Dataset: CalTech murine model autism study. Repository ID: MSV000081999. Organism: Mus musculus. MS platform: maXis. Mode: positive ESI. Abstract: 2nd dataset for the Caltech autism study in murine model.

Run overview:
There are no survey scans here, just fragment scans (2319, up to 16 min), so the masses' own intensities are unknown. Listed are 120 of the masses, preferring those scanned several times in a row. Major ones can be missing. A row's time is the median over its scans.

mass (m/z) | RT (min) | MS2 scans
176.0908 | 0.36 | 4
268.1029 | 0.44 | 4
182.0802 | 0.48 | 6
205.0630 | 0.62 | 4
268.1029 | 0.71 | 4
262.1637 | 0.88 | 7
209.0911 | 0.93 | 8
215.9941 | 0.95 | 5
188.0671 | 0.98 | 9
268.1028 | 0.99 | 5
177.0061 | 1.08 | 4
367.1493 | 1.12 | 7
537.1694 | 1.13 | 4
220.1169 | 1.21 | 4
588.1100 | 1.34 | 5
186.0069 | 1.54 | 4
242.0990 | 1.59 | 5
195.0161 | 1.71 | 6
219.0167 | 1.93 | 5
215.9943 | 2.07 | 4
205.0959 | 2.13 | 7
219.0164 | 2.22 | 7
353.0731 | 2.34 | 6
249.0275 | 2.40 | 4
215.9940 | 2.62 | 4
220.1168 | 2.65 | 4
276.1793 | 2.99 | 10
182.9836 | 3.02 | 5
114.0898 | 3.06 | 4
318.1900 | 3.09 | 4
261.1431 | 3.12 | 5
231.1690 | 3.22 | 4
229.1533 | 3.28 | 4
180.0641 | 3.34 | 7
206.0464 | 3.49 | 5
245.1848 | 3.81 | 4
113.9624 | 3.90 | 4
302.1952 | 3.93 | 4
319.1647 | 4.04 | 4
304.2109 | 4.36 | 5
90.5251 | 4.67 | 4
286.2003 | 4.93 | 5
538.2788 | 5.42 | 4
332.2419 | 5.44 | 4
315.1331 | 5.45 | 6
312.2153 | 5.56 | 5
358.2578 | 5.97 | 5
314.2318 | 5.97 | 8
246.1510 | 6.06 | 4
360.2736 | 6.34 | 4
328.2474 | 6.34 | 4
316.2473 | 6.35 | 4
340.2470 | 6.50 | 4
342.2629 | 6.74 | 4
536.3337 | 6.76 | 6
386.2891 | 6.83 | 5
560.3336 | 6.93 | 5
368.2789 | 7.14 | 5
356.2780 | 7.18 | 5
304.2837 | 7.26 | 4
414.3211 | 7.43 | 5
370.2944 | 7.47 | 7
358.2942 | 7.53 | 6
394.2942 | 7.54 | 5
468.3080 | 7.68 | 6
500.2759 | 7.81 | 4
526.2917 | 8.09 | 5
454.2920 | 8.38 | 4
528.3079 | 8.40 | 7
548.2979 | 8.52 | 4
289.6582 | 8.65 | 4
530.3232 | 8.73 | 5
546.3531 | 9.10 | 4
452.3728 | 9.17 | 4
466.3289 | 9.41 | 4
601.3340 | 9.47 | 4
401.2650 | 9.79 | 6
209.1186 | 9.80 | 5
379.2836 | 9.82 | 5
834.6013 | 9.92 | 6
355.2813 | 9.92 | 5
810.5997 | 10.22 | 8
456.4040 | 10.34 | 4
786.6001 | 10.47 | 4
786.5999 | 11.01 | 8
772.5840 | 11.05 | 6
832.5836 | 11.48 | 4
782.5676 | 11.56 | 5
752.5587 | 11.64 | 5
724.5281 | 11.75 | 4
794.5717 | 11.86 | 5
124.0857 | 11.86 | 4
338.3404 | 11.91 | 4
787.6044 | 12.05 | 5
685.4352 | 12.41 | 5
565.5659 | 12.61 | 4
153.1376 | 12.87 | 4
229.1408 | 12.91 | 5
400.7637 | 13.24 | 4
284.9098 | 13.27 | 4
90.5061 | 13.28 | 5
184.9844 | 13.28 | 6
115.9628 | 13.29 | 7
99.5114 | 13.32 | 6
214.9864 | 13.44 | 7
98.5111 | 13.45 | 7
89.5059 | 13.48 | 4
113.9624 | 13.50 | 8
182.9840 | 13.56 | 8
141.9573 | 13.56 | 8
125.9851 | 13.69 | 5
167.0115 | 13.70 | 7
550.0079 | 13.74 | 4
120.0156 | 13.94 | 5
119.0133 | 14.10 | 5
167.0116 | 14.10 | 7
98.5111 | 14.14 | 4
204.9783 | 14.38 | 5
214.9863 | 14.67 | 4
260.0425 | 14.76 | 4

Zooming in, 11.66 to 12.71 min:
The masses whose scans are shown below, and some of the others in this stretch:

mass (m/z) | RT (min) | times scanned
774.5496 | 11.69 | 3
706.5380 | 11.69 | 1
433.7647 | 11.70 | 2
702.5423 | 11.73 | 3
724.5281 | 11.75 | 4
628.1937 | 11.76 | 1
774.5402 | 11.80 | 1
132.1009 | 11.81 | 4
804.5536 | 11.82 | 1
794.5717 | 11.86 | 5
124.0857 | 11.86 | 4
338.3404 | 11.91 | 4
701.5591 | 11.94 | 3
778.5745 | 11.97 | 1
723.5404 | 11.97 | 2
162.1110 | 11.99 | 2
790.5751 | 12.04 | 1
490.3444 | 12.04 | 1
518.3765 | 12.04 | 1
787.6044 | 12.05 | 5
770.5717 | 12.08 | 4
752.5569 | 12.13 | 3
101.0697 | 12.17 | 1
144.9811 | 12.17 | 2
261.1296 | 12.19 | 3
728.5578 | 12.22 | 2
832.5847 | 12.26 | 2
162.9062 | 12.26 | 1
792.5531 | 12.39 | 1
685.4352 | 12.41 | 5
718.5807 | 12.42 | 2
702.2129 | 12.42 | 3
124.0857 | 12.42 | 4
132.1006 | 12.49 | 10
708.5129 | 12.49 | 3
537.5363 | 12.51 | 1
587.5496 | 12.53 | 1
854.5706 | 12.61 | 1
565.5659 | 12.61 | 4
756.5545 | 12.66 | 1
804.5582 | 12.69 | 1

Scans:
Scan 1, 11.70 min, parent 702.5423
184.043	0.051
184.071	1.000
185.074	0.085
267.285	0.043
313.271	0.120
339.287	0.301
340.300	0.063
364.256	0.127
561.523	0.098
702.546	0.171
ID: Best ion formula, uncertain: C39H77NO7P+. Estimated probability 0.88. Likely class: Glycerophospholipids.
Fragment ions:
  m/z 702.546 precursor
  m/z 364.256 C18H39NO4P+
  m/z 339.287 C21H39O3+
  m/z 313.271 C19H37O3+
  m/z 184.071 C5H15NO4P+

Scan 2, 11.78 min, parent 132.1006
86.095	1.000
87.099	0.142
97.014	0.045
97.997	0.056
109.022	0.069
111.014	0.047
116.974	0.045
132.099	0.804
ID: Ion C6H14NO2+, likely [M+H]+ of C6H13NO2; structure open. A better scan would help confirm this. Estimated probability 0.83.
Ranked candidates for C6H13NO2 [M+H]+:
  Leucine, CC(C)CC(N)C(=O)O (0.41)
  Isoleucine, CCC(C)C(N)C(=O)O (0.07)
  other (0.52)
Fragment ions:
  m/z 132.099 precursor
  m/z 86.095 C5H12N+

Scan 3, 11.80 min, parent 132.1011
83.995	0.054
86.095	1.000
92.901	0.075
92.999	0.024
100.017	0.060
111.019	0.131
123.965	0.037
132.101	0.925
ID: Tentatively Leucine, CC(C)CC(N)C(=O)O or a related isomer (C6H13NO2, [M+H]+). A better scan would help confirm this. Estimated probability 0.67.
Fragment ions:
  m/z 132.101 precursor
  m/z 86.095 C5H12N+

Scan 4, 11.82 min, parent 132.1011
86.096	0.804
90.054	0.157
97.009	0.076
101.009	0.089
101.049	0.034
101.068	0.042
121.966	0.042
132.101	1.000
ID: Tentatively Leucine, CC(C)CC(N)C(=O)O or a related isomer (C6H13NO2, [M+H]+). Estimated probability 0.68. Likely class: Carboxylic acids and derivatives.
Fragment ions:
  m/z 132.101 precursor
  m/z 90.054 C3H8NO2+
  m/z 86.096 C5H12N+

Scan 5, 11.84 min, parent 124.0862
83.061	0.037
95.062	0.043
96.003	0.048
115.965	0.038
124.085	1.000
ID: Best ion formula, uncertain: C6H10N3+.

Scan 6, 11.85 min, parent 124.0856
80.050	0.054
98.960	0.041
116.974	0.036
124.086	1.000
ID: The ion is C6H10N3+. A better scan would help confirm this.

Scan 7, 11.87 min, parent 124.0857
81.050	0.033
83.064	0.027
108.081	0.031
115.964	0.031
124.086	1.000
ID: The ion is C6H10N3+. A better scan would help confirm this.

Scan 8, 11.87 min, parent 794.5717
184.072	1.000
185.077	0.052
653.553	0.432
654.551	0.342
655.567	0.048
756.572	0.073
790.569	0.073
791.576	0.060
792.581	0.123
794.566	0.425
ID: Best ion formula, uncertain: C45H81NO8P+. Estimated probability 0.59.
Fragment ions:
  m/z 794.566 precursor
  m/z 654.551 C39H77NO4P+
  m/z 184.072 C5H15NO4P+

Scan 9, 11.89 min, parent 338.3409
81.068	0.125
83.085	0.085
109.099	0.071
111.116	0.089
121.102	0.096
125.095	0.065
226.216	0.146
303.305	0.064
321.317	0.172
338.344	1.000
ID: By mass alone: 125.095 C8H13O+, 111.116 C8H15+, 83.085 C6H11+.

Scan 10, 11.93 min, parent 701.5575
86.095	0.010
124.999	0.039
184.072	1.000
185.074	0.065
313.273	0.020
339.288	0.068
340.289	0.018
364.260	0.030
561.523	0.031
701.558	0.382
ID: Fragments are those of a sphingomyelin. Mass fits SM 34:2;O2, C39H77N2O6P, as [M+H]+.
Fragment ions:
  m/z 701.558 precursor
  m/z 184.072 C5H15NO4P+

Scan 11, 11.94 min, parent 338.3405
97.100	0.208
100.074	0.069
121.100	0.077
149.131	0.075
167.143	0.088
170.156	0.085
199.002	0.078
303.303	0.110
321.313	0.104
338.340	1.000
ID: Likely the lipid FA 22:1 amide (C22H43NO, [M+H]+).

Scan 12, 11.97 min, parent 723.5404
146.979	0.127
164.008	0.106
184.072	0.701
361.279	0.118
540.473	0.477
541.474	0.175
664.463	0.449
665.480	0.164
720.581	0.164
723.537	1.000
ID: Elutes with scan 10, and together they fit one molecule, C39H77N2O6P, as [M+H]+ there and [M+Na]+ here. That would make the ion C39H77N2NaO6P+.
Fragment ions:
  m/z 723.537 precursor
  m/z 665.480 C37H71NaO6P+
  m/z 664.463 C36H68NNaO6P+
  m/z 361.279 C20H38N2NaO2+

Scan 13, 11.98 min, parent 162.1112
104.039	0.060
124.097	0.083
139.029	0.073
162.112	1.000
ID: Best ion formula, uncertain: C7H16NO3+.

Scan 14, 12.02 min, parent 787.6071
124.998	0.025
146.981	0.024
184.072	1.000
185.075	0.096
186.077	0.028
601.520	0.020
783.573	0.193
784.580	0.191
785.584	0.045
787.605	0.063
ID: Best ion formula, uncertain: C44H85NO8P+. The selected precursor is its M+1 isotope peak. Estimated probability 0.83.

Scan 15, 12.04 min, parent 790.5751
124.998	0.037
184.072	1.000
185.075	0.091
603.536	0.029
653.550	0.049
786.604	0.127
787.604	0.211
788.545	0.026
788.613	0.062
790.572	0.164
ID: ether phosphatidylcholine; PC O-38:7; C46H80NO7P; [M+H]+.
Fragment ions:
  m/z 790.572 precursor
  m/z 184.072 C5H15NO4P+

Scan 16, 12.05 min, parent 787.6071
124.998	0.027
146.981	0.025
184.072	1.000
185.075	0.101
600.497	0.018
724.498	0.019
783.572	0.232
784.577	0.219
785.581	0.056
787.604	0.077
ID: The ion is C44H85NO8P+. Estimated probability 0.93. Likely class: Glycerophospholipids. The selected precursor is its M+1 isotope peak.

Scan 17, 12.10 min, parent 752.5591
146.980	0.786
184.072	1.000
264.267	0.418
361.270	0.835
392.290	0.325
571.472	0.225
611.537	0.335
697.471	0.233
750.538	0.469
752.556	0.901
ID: Best ion formula, uncertain: C43H79NO7P+. Estimated probability 0.75.
Fragment ions:
  m/z 752.556 precursor
  m/z 611.537 C41H71O3+
  m/z 361.270 C23H37O3+
  m/z 264.267 C18H34N+
  m/z 184.072 C5H15NO4P+

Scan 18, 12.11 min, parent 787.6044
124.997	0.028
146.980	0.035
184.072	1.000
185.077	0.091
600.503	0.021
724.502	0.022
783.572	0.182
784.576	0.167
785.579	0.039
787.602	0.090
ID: The ion is C44H85NO8P+. The selected precursor is its M+1 isotope peak. Estimated probability 0.90.

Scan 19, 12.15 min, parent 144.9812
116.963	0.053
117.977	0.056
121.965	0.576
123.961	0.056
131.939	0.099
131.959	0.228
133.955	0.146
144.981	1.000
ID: Reads as inorganic or metal-containing ion. Estimated probability 0.80.

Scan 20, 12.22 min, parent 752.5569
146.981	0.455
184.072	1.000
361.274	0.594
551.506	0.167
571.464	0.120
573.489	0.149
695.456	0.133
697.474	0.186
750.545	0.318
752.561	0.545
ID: Unassigned.

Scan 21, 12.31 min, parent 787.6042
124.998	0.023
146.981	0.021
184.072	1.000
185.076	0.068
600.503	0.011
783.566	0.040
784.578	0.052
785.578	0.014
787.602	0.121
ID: Best ion formula, uncertain: C44H85NO8P+. The selected precursor is its M+1 isotope peak. Estimated probability 0.89.

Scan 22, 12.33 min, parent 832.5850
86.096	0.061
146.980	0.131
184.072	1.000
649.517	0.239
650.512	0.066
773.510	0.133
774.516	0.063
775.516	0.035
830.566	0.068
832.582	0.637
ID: Precursor loses C3H9N to 773.510. By mass alone: 86.096 C5H12N+.

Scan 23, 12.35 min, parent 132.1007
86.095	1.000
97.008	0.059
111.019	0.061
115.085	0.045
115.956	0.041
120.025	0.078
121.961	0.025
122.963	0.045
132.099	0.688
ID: Precursor loses CH2O2 to 86.095. By mass alone: 86.095 C5H12N+. Often a marker: 86.095 (leucine or isoleucine immonium); isomers are possible. Tentative formulas, best first: C6H14NO2+, score 0.42.

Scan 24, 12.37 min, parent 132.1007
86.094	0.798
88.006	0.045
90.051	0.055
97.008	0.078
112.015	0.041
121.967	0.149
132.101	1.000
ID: The ion is C6H14NO2+. A better scan would help confirm this.

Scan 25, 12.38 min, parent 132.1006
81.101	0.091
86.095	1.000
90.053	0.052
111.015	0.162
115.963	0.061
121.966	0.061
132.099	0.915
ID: Tentatively Leucine, CC(C)CC(N)C(=O)O or a related isomer (C6H13NO2, [M+H]+). Estimated probability 0.70. Likely class: Carboxylic acids and derivatives.
Fragment ions:
  m/z 132.099 precursor
  m/z 90.053 C3H8NO2+
  m/z 86.095 C5H12N+

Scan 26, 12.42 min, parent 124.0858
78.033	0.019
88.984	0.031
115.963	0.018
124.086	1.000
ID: The ion is C6H10N3+. A better scan would help confirm this.

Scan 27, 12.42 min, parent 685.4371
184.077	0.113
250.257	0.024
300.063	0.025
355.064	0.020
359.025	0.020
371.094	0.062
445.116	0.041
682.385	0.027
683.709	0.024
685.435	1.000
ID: Unassigned.

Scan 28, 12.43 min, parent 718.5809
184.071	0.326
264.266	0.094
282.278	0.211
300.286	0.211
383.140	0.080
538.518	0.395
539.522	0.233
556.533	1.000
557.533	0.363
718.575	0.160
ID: Precursor loses C6H12O6 to 538.518.

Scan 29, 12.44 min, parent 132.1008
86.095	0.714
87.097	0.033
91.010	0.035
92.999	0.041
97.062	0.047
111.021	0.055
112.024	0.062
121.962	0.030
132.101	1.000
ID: Tentatively Leucine, CC(C)CC(N)C(=O)O or a related isomer (C6H13NO2, [M+H]+). Estimated probability 0.53. Likely class: Carboxylic acids and derivatives. A better scan would help confirm this.
Fragment ions:
  m/z 132.101 precursor
  m/z 86.095 C5H12N+

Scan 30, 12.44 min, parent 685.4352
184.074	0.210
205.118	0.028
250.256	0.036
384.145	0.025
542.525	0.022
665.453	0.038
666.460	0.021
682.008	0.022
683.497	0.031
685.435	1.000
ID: No annotation.

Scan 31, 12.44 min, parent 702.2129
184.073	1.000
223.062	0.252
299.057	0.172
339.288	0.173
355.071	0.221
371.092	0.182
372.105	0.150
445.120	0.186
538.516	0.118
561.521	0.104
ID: Reads as siloxane background ion. A better scan would help confirm this. Estimated probability 0.93.

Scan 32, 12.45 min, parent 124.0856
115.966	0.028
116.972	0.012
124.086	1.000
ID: The ion is C6H10N3+. A better scan would help confirm this.

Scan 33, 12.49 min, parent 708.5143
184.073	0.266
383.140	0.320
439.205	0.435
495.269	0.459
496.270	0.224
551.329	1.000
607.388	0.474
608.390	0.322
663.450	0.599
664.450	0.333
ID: Precursor loses C2H7N to 663.450. Tentative formulas, best first: C37H75NO9P+, score 0.45.

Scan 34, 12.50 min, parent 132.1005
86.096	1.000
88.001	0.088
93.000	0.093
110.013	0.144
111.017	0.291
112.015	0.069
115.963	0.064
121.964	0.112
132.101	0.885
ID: Ion C6H14NO2+, likely [M+H]+ of C6H13NO2; structure open. A better scan would help confirm this. Estimated probability 0.85.
Ranked candidates for C6H13NO2 [M+H]+:
  Leucine, CC(C)CC(N)C(=O)O (0.35)
  Isoleucine, CCC(C)C(N)C(=O)O (0.10)
  other (0.55)
Fragment ions:
  m/z 132.101 precursor
  m/z 86.096 C5H12N+

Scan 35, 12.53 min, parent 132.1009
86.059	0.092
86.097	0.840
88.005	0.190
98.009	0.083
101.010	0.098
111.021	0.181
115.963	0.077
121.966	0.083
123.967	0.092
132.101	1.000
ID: Ion C6H14NO2+, likely [M+H]+ of C6H13NO2; structure open. Estimated probability 0.91. Likely class: Carboxylic acids and derivatives. A better scan would help confirm this.
Ranked candidates for C6H13NO2 [M+H]+:
  Leucine, CC(C)CC(N)C(=O)O (0.42)
  Isoleucine, CCC(C)C(N)C(=O)O (0.08)
  other (0.50)
Fragment ions:
  m/z 132.101 precursor
  m/z 86.097 C5H12N+
  m/z 86.059 C4H8NO+

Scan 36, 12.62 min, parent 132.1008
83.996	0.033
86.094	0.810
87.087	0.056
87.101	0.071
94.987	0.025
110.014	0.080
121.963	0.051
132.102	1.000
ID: The ion is C6H14NO2+. A better scan would help confirm this.

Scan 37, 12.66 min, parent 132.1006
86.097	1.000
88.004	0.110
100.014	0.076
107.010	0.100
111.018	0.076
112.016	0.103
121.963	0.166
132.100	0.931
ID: Best ion formula, uncertain: C6H14NO2+. A better scan would help confirm this.

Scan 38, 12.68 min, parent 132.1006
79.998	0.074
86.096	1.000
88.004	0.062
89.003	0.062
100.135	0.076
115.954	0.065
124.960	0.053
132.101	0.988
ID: Tentatively Leucine, CC(C)CC(N)C(=O)O or a related isomer (C6H13NO2, [M+H]+). Estimated probability 0.50. Likely class: Carboxylic acids and derivatives.
Fragment ions:
  m/z 132.101 precursor
  m/z 86.096 C5H12N+

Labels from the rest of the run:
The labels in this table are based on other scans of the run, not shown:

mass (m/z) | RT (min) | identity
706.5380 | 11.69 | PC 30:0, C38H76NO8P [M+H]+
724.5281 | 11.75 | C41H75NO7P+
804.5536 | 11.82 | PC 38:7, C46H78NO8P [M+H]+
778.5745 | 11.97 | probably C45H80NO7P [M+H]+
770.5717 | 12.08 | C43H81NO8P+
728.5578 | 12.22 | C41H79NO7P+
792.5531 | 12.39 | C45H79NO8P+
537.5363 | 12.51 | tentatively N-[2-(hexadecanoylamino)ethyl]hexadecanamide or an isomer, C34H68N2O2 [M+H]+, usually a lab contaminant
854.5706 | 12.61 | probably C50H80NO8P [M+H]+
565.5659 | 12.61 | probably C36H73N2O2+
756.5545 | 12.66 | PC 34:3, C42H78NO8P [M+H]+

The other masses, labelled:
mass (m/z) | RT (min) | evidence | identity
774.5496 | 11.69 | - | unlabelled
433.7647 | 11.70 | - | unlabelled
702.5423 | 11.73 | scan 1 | tentatively C39H77NO7P+
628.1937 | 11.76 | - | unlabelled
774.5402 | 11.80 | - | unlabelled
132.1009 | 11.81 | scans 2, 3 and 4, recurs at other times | tentatively Leucine or an isomer, C6H13NO2 [M+H]+ (perhaps background, or a peak's tail)
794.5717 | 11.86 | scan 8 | tentatively C45H81NO8P+
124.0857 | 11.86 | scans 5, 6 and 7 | tentatively C6H10N3+
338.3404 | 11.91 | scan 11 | likely FA 22:1 amide, C22H43NO [M+H]+, usually a lab contaminant
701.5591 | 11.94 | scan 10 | SM 34:2;O2, C39H77N2O6P [M+H]+
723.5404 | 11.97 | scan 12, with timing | probably [M+Na]+ of the molecule that gives 701.5591 (SM 34:2;O2)
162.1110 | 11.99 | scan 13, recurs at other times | tentatively C7H16NO3+ (perhaps background, or a peak's tail)
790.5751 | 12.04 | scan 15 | PC O-38:7, C46H80NO7P [M+H]+
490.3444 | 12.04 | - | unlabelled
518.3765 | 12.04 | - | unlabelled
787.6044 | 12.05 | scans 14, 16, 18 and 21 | perhaps an isotope peak of C44H85NO8P+
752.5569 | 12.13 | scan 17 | tentatively C43H79NO7P+
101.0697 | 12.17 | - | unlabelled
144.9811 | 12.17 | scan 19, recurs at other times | probably an inorganic or metal-containing ion (perhaps background, or a peak's tail)
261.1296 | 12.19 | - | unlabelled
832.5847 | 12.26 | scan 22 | unlabelled
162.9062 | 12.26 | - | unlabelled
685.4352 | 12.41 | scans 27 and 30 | unlabelled
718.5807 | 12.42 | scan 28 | unlabelled
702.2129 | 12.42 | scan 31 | probably a siloxane background ion
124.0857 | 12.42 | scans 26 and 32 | probably C6H10N3+
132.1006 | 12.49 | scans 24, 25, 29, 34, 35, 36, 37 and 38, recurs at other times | tentatively Leucine or an isomer, C6H13NO2 [M+H]+ (perhaps background, or a peak's tail)
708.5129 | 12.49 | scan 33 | unlabelled
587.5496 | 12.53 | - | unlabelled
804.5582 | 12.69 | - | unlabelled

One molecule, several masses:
- At 11.94 min, 2 masses probably come from one molecule, SM 34:2;O2 (C39H77N2O6P): 701.5591 [M+H]+ and 723.5404 [M+Na]+.